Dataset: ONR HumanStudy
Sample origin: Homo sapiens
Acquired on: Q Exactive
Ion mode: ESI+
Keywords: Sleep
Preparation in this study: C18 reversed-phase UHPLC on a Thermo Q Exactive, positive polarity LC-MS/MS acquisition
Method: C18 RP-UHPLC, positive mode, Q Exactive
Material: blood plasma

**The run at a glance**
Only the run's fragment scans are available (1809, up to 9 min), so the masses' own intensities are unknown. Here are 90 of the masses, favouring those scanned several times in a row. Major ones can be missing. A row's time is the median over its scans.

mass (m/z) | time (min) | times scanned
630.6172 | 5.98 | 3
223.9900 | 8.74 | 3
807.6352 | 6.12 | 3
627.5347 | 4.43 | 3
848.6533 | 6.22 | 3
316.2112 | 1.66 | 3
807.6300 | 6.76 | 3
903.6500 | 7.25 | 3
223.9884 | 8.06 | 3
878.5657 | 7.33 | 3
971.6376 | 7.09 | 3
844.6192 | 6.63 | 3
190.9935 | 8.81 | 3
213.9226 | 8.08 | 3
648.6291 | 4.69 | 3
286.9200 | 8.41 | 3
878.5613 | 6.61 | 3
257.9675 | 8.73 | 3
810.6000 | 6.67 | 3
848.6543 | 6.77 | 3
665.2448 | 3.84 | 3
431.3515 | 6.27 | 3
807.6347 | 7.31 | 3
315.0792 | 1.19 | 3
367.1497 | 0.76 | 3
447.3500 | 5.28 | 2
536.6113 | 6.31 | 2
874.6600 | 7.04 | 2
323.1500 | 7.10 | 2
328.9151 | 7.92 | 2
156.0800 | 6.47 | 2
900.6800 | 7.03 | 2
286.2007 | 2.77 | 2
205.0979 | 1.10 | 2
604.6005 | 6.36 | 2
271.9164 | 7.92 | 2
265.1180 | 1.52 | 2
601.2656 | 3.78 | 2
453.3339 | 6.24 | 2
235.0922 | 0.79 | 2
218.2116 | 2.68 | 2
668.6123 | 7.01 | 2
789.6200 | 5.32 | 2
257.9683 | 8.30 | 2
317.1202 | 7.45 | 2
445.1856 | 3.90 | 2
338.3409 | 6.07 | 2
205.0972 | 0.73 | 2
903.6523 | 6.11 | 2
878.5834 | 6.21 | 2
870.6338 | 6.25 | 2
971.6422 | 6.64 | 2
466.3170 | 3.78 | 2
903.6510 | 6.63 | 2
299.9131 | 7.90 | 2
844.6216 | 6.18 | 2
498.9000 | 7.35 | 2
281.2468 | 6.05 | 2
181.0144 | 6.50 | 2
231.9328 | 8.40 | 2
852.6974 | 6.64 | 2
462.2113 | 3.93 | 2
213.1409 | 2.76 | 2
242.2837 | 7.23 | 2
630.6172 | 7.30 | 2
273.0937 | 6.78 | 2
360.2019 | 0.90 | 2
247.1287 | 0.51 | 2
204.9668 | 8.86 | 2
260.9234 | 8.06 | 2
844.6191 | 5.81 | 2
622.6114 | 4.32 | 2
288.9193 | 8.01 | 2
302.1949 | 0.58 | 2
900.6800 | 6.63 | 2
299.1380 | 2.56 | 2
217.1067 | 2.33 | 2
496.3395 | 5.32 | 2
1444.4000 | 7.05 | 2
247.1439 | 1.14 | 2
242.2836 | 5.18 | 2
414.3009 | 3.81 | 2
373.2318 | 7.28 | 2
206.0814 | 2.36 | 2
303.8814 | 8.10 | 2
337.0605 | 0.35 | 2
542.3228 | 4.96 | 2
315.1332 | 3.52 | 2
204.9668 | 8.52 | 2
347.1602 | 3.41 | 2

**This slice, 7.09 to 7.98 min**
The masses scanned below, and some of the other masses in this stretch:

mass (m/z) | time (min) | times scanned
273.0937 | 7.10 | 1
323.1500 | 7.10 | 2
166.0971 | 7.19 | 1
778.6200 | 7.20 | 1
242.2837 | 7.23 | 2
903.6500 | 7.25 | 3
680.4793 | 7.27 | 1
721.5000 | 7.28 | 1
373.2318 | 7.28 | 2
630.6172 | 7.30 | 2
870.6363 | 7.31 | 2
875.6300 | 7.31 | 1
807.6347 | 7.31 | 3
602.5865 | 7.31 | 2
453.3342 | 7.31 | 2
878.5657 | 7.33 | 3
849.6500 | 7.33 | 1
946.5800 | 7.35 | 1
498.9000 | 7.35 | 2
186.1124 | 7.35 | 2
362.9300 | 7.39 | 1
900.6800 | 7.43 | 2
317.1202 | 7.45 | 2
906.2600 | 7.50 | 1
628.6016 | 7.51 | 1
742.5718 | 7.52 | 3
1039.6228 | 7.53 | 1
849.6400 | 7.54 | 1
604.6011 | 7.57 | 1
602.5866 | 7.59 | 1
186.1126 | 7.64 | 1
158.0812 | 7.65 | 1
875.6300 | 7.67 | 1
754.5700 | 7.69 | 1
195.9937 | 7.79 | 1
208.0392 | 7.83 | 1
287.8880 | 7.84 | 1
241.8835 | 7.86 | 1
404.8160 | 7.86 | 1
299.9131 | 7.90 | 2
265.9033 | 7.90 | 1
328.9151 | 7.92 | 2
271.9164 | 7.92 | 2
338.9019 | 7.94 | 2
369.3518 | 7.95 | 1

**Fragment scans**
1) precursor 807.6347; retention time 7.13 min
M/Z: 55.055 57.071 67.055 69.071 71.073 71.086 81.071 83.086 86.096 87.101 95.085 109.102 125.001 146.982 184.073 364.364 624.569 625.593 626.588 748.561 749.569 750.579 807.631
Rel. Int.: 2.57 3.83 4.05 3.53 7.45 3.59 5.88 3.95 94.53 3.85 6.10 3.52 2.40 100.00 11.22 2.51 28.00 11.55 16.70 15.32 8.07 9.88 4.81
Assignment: Tentatively the lipid SM 40:2;O2 (C45H89N2O6P, [M+Na]+).
Peak assignments:
  807.631 = C45H89N2NaO6P+ precursor
  750.579 = C42H82NNaO6P+ (loss of C3H7N)
  748.561 = C42H80NNaO6P+ (loss of C3H9N)
  146.982 = C2H5NaO4P+
  95.085 = C7H11+
  86.096 = C5H12N+
  81.071 = C6H9+
  67.055 = C5H7+

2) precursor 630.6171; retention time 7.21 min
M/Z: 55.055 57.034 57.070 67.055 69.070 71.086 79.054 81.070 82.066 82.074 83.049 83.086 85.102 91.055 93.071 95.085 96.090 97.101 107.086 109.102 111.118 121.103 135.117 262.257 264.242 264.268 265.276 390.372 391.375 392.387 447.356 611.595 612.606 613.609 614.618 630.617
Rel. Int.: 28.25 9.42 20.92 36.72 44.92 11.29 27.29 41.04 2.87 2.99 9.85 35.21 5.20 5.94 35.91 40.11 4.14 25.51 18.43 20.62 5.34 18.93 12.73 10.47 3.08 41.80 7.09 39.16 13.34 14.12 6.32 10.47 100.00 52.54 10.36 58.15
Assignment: Fragments are those of a ceramide. Mass fits Cer 18:1;O2/24:1, C42H81NO3, as [M+H-H2O]+.
Peak assignments:
  630.617 = C42H80NO2+ precursor
  612.606 = C42H78NO+ (loss of H2O)
  392.387 = C26H50NO+
  390.372 = C26H48NO+
  264.268 = C18H34N+
  135.117 = C10H15+
  107.086 = C8H11+
  97.101 = C7H13+
  95.085 = C7H11+
  93.071 = C7H9+
  91.055 = C7H7+
  85.102 = C6H13+
  83.086 = C6H11+
  83.049 = C5H7O+
  81.070 = C6H9+
  79.054 = C6H7+
  71.086 = C5H11+
  69.070 = C5H9+
  67.055 = C5H7+
  57.070 = C4H9+
  57.034 = C3H5O+
  55.055 = C4H7+

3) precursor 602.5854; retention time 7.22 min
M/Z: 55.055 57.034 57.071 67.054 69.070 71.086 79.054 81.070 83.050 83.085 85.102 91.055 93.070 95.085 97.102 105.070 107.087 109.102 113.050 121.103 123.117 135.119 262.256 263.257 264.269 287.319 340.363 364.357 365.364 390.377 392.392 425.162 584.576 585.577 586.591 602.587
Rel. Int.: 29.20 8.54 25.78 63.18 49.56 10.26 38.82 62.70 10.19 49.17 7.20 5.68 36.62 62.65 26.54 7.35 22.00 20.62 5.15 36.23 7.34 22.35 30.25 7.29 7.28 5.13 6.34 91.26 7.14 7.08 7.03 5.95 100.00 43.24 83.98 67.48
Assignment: The ion is best explained as C40H76NO2+.
Peak assignments:
  602.587 = C40H76NO2+ precursor
  584.576 = C40H74NO+ (loss of H2O)
  364.357 = C24H46NO+
  264.269 = C18H34N+
  123.117 = C9H15+
  107.087 = C8H11+
  105.070 = C8H9+
  97.102 = C7H13+
  95.085 = C7H11+
  93.070 = C7H9+
  91.055 = C7H7+
  85.102 = C6H13+
  83.085 = C6H11+
  83.050 = C5H7O+
  81.070 = C6H9+
  79.054 = C6H7+
  71.086 = C5H11+
  69.070 = C5H9+
  67.054 = C5H7+
  57.071 = C4H9+
  57.034 = C3H5O+
  55.055 = C4H7+

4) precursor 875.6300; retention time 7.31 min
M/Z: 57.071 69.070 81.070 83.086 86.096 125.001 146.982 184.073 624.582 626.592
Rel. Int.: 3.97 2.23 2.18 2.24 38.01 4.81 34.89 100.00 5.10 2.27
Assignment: Tentative composition C50H88N2O8P+. This ion alone may not settle the call.
Peak assignments:
  184.073 = C5H15NO4P+
  86.096 = C5H12N+

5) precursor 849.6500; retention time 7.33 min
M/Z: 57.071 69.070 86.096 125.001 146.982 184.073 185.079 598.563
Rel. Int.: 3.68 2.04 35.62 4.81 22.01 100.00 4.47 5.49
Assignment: Tentative composition C50H91NO7P+. The selected precursor is its M+1 isotope peak.

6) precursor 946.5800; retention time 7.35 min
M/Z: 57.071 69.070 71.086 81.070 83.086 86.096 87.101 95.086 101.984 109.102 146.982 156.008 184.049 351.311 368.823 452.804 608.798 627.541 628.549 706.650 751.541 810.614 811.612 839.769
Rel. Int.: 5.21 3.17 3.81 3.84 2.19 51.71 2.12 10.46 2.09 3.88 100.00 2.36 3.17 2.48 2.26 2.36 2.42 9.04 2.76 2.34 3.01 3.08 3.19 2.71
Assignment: Tentative composition C50H86NNaO12P+.
Peak assignments:
  146.982 = C2H5NaO4P+
  95.086 = C7H11+
  86.096 = C5H12N+
  57.071 = C4H9+

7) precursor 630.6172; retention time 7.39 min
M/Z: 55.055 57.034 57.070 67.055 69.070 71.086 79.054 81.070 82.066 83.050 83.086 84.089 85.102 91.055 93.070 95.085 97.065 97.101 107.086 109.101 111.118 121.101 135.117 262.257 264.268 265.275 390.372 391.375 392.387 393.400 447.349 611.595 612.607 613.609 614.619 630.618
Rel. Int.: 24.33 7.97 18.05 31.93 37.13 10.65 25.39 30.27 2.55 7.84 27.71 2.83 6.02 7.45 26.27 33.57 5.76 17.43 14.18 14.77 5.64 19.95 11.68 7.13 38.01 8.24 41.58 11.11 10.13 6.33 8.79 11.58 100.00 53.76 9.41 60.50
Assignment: [M+H-H2O]+ of Cer 18:1;O2/24:1, C42H81NO3 (rule-based lipid annotation).
Peak assignments:
  630.618 = C42H80NO2+ precursor
  612.607 = C42H78NO+ (loss of H2O)
  392.387 = C26H50NO+
  390.372 = C26H48NO+
  264.268 = C18H34N+
  135.117 = C10H15+
  121.101 = C9H13+
  109.101 = C8H13+
  107.086 = C8H11+
  97.101 = C7H13+
  97.065 = C6H9O+
  95.085 = C7H11+
  93.070 = C7H9+
  91.055 = C7H7+
  85.102 = C6H13+
  83.086 = C6H11+
  83.050 = C5H7O+
  81.070 = C6H9+
  79.054 = C6H7+
  71.086 = C5H11+
  69.070 = C5H9+
  67.055 = C5H7+
  57.070 = C4H9+
  57.034 = C3H5O+
  55.055 = C4H7+

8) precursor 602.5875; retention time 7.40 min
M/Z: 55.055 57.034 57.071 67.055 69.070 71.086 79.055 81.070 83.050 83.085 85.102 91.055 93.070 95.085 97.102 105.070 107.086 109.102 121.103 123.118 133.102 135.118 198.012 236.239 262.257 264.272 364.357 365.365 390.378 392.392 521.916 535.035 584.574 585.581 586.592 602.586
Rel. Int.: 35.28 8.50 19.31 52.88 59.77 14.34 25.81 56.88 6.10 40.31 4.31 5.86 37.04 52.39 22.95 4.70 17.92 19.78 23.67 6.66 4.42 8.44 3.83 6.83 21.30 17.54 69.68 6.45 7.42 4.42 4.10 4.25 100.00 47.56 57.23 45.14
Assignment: Level 4: C40H76NO2+.
Peak assignments:
  602.586 = C40H76NO2+ precursor
  585.581 = C40H75NO+•
  584.574 = C40H74NO+ (loss of H2O)
  364.357 = C24H46NO+
  133.102 = C10H13+
  107.086 = C8H11+
  105.070 = C8H9+
  97.102 = C7H13+
  95.085 = C7H11+
  93.070 = C7H9+
  91.055 = C7H7+
  85.102 = C6H13+
  83.085 = C6H11+
  83.050 = C5H7O+
  81.070 = C6H9+
  79.055 = C6H7+
  71.086 = C5H11+
  69.070 = C5H9+
  67.055 = C5H7+
  57.071 = C4H9+
  57.034 = C3H5O+
  55.055 = C4H7+

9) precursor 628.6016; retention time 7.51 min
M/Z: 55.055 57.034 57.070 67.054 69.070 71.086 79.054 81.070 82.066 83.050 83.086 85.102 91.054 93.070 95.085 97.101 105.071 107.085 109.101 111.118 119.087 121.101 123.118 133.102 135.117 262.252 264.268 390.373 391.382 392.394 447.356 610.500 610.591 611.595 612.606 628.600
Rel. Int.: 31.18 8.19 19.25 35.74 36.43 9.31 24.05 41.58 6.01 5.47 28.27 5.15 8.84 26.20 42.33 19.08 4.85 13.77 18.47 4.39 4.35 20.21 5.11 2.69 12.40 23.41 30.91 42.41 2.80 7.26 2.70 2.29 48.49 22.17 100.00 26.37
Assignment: Cer 42:3;O2, C42H79NO3, [M+H-H2O]+; ceramide by its class-specific fragments.
Peak assignments:
  628.600 = C42H78NO2+ precursor
  610.591 = C42H76NO+ (loss of H2O)
  390.373 = C26H48NO+
  264.268 = C18H34N+
  262.252 = C18H32N+
  135.117 = C10H15+
  121.101 = C9H13+
  119.087 = C9H11+
  109.101 = C8H13+
  107.085 = C8H11+
  105.071 = C8H9+
  97.101 = C7H13+
  95.085 = C7H11+
  93.070 = C7H9+
  91.054 = C7H7+
  85.102 = C6H13+
  83.086 = C6H11+
  83.050 = C5H7O+
  82.066 = C5H8N+
  81.070 = C6H9+
  79.054 = C6H7+
  71.086 = C5H11+
  69.070 = C5H9+
  67.054 = C5H7+
  57.070 = C4H9+
  57.034 = C3H5O+
  55.055 = C4H7+

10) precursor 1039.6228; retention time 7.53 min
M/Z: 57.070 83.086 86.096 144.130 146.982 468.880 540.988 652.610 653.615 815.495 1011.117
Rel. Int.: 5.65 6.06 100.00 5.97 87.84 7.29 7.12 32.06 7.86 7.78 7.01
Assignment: Low-mass fragments fit 86.096 C5H12N+, 83.086 C6H11+, 57.070 C4H9+. Commonly read as 86.096 (leucine or isoleucine immonium), though other structures fit.

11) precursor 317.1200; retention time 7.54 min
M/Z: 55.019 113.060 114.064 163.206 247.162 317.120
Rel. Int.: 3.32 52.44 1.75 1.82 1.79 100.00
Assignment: Likely formula C12H22O8 ([M+Na]+, ion C12H22NaO8+). This ion alone may not settle the call.
Peak assignments:
  317.120 = C12H22NaO8+ precursor
  113.060 = C6H9O2+
  55.019 = C3H3O+

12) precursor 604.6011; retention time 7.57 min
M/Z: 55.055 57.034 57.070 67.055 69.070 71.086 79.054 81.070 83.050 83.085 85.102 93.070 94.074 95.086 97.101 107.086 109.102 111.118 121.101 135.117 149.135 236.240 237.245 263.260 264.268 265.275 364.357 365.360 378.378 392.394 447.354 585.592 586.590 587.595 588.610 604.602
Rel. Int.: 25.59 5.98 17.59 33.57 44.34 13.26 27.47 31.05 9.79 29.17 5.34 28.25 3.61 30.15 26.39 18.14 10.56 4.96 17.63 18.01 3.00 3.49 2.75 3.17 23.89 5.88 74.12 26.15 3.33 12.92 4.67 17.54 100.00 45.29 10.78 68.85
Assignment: Losses from the precursor: H2O to 586.590. Low-mass fragments fit 135.117 C10H15+, 121.101 C9H13+, 107.086 C8H11+, 97.101 C7H13+, 95.086 C7H11+, 93.070 C7H9+, 85.102 C6H13+, 83.085 C6H11+, 83.050 C5H7O+, 81.070 C6H9+, 79.054 C6H7+, 71.086 C5H11+, 69.070 C5H9+, 67.055 C5H7+, 57.070 C4H9+, 57.034 C3H5O+, 55.055 C4H7+.

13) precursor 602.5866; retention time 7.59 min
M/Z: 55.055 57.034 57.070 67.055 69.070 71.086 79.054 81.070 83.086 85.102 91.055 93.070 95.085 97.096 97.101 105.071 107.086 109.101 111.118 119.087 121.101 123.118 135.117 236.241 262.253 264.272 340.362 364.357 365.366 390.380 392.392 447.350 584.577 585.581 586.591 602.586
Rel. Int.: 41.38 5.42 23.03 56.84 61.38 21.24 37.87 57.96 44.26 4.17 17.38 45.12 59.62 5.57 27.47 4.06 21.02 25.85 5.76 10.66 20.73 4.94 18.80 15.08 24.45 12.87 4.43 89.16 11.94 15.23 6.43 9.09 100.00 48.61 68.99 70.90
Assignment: The ion is best explained as C40H76NO2+.
Peak assignments:
  602.586 = C40H76NO2+ precursor
  584.577 = C40H74NO+ (loss of H2O)
  364.357 = C24H46NO+
  262.253 = C18H32N+
  135.117 = C10H15+
  121.101 = C9H13+
  109.101 = C8H13+
  107.086 = C8H11+
  105.071 = C8H9+
  97.101 = C7H13+
  95.085 = C7H11+
  93.070 = C7H9+
  91.055 = C7H7+
  85.102 = C6H13+
  83.086 = C6H11+
  81.070 = C6H9+
  79.054 = C6H7+
  71.086 = C5H11+
  69.070 = C5H9+
  67.055 = C5H7+
  57.070 = C4H9+
  57.034 = C3H5O+
  55.055 = C4H7+

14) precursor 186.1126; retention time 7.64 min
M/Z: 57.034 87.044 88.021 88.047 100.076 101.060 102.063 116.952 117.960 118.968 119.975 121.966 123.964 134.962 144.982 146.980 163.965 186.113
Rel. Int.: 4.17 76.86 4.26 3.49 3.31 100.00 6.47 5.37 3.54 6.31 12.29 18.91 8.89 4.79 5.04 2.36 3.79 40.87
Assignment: Ion formula C9H16NO3+; adduct and structure open.
Peak assignments:
  186.113 = C9H16NO3+ precursor
  101.060 = C5H9O2+ (loss of C4H7NO)
  87.044 = C4H7O2+ (loss of C5H9NO)
  57.034 = C3H5O+

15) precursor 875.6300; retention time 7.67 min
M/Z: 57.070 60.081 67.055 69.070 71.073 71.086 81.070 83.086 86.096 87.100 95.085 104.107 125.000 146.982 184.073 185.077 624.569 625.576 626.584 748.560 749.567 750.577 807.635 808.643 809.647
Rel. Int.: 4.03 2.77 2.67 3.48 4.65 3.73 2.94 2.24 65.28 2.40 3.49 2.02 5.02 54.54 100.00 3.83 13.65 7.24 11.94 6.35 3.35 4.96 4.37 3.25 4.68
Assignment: Tentative composition C50H88N2O8P+. This ion alone may not settle the call.
Peak assignments:
  750.577 = C44H81NO6P+
  184.073 = C5H15NO4P+
  125.000 = C2H6O4P+
  86.096 = C5H12N+
  57.070 = C4H9+

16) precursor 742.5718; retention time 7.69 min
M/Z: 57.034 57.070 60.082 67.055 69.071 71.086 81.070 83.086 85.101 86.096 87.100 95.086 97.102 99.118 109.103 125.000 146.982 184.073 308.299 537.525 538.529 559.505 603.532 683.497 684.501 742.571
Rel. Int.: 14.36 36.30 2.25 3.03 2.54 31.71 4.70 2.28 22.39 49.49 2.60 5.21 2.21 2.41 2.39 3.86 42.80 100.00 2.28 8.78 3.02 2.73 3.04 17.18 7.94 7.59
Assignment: Tentative composition C40H82NNaO7P+.
Peak assignments:
  742.571 = C40H82NNaO7P+ precursor
  683.497 = C37H73NaO7P+ (loss of C3H9N)
  537.525 = C35H69O3+
  146.982 = C2H5NaO4P+
  95.086 = C7H11+
  86.096 = C5H12N+
  85.101 = C6H13+
  81.070 = C6H9+
  71.086 = C5H11+
  57.070 = C4H9+
  57.034 = C3H5O+

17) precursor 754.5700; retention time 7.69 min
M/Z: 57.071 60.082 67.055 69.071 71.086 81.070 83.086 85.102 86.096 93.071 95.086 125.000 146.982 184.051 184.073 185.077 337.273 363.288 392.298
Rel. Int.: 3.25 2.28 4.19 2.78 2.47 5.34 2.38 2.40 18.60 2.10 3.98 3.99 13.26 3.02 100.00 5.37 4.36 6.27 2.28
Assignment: Tentative composition C43H81NO7P+.
Peak assignments:
  363.288 = C23H39O3+
  337.273 = C21H37O3+
  184.073 = C5H15NO4P+
  86.096 = C5H12N+
  81.070 = C6H9+
  67.055 = C5H7+

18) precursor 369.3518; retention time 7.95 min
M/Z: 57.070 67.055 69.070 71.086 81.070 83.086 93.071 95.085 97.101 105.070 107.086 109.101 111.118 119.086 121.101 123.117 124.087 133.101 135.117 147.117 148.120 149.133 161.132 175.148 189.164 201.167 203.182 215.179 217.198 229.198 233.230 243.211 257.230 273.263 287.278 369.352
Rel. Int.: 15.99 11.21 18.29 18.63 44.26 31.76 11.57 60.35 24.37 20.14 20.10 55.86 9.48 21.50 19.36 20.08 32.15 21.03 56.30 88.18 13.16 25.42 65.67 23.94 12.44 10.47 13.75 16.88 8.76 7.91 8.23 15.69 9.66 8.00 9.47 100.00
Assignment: Ion formula C27H45+; adduct and structure open. Class: Steroids and steroid derivatives.
Peak assignments:
  369.352 = C27H45+ precursor
  243.211 = C18H27+
  215.179 = C16H23+
  189.164 = C14H21+
  175.148 = C13H19+
  161.132 = C12H17+
  149.133 = C11H17+
  147.117 = C11H15+
  135.117 = C10H15+
  133.101 = C10H13+
  123.117 = C9H15+
  121.101 = C9H13+
  119.086 = C9H11+
  109.101 = C8H13+
  107.086 = C8H11+
  105.070 = C8H9+
  97.101 = C7H13+
  95.085 = C7H11+
  93.071 = C7H9+
  83.086 = C6H11+
  81.070 = C6H9+
  71.086 = C5H11+
  69.070 = C5H9+
  67.055 = C5H7+
  57.070 = C4H9+

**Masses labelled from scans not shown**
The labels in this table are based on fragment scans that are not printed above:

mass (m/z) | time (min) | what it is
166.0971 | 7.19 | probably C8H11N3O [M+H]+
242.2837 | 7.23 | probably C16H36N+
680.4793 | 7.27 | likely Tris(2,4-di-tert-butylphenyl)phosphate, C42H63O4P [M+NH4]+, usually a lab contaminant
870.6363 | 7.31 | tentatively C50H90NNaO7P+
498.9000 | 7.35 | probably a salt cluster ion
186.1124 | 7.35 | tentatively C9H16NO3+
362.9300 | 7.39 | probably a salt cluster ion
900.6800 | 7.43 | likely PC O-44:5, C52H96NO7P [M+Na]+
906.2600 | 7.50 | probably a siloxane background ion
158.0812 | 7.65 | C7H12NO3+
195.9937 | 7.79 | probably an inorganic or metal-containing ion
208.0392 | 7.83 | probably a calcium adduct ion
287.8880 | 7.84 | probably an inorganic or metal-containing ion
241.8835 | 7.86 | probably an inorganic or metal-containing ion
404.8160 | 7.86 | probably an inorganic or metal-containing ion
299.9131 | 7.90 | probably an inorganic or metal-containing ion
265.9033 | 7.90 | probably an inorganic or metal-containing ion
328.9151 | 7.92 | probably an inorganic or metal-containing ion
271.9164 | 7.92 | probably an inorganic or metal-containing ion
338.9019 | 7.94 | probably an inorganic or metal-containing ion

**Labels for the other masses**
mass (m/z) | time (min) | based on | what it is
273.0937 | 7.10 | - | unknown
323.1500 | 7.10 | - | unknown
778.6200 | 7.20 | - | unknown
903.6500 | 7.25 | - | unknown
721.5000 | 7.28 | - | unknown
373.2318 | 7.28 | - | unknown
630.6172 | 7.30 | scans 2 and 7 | Cer 18:1;O2/24:1, C42H81NO3 [M+H-H2O]+
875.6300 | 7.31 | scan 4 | tentatively C50H88N2O8P+
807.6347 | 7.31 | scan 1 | tentatively SM 40:2;O2, C45H89N2O6P [M+Na]+
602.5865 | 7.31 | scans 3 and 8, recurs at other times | C40H76NO2+ (perhaps background, or a peak's tail)
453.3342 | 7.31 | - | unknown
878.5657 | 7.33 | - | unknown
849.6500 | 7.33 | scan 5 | perhaps an isotope peak of C50H91NO7P+
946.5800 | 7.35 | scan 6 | tentatively C50H86NNaO12P+
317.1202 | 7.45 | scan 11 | probably C12H22O8 [M+Na]+
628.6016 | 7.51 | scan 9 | Cer 42:3;O2, C42H79NO3 [M+H-H2O]+
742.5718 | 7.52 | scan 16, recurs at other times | tentatively C40H82NNaO7P+ (perhaps background, or a peak's tail)
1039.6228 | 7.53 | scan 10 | unknown
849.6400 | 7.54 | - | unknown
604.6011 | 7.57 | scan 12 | unknown
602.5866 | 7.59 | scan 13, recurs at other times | C40H76NO2+ (perhaps background, or a peak's tail)
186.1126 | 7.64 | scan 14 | C9H16NO3+
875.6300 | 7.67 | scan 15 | tentatively C50H88N2O8P+
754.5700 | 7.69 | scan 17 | tentatively C43H81NO7P+
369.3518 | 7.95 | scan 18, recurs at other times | C27H45+ (perhaps background, or a peak's tail)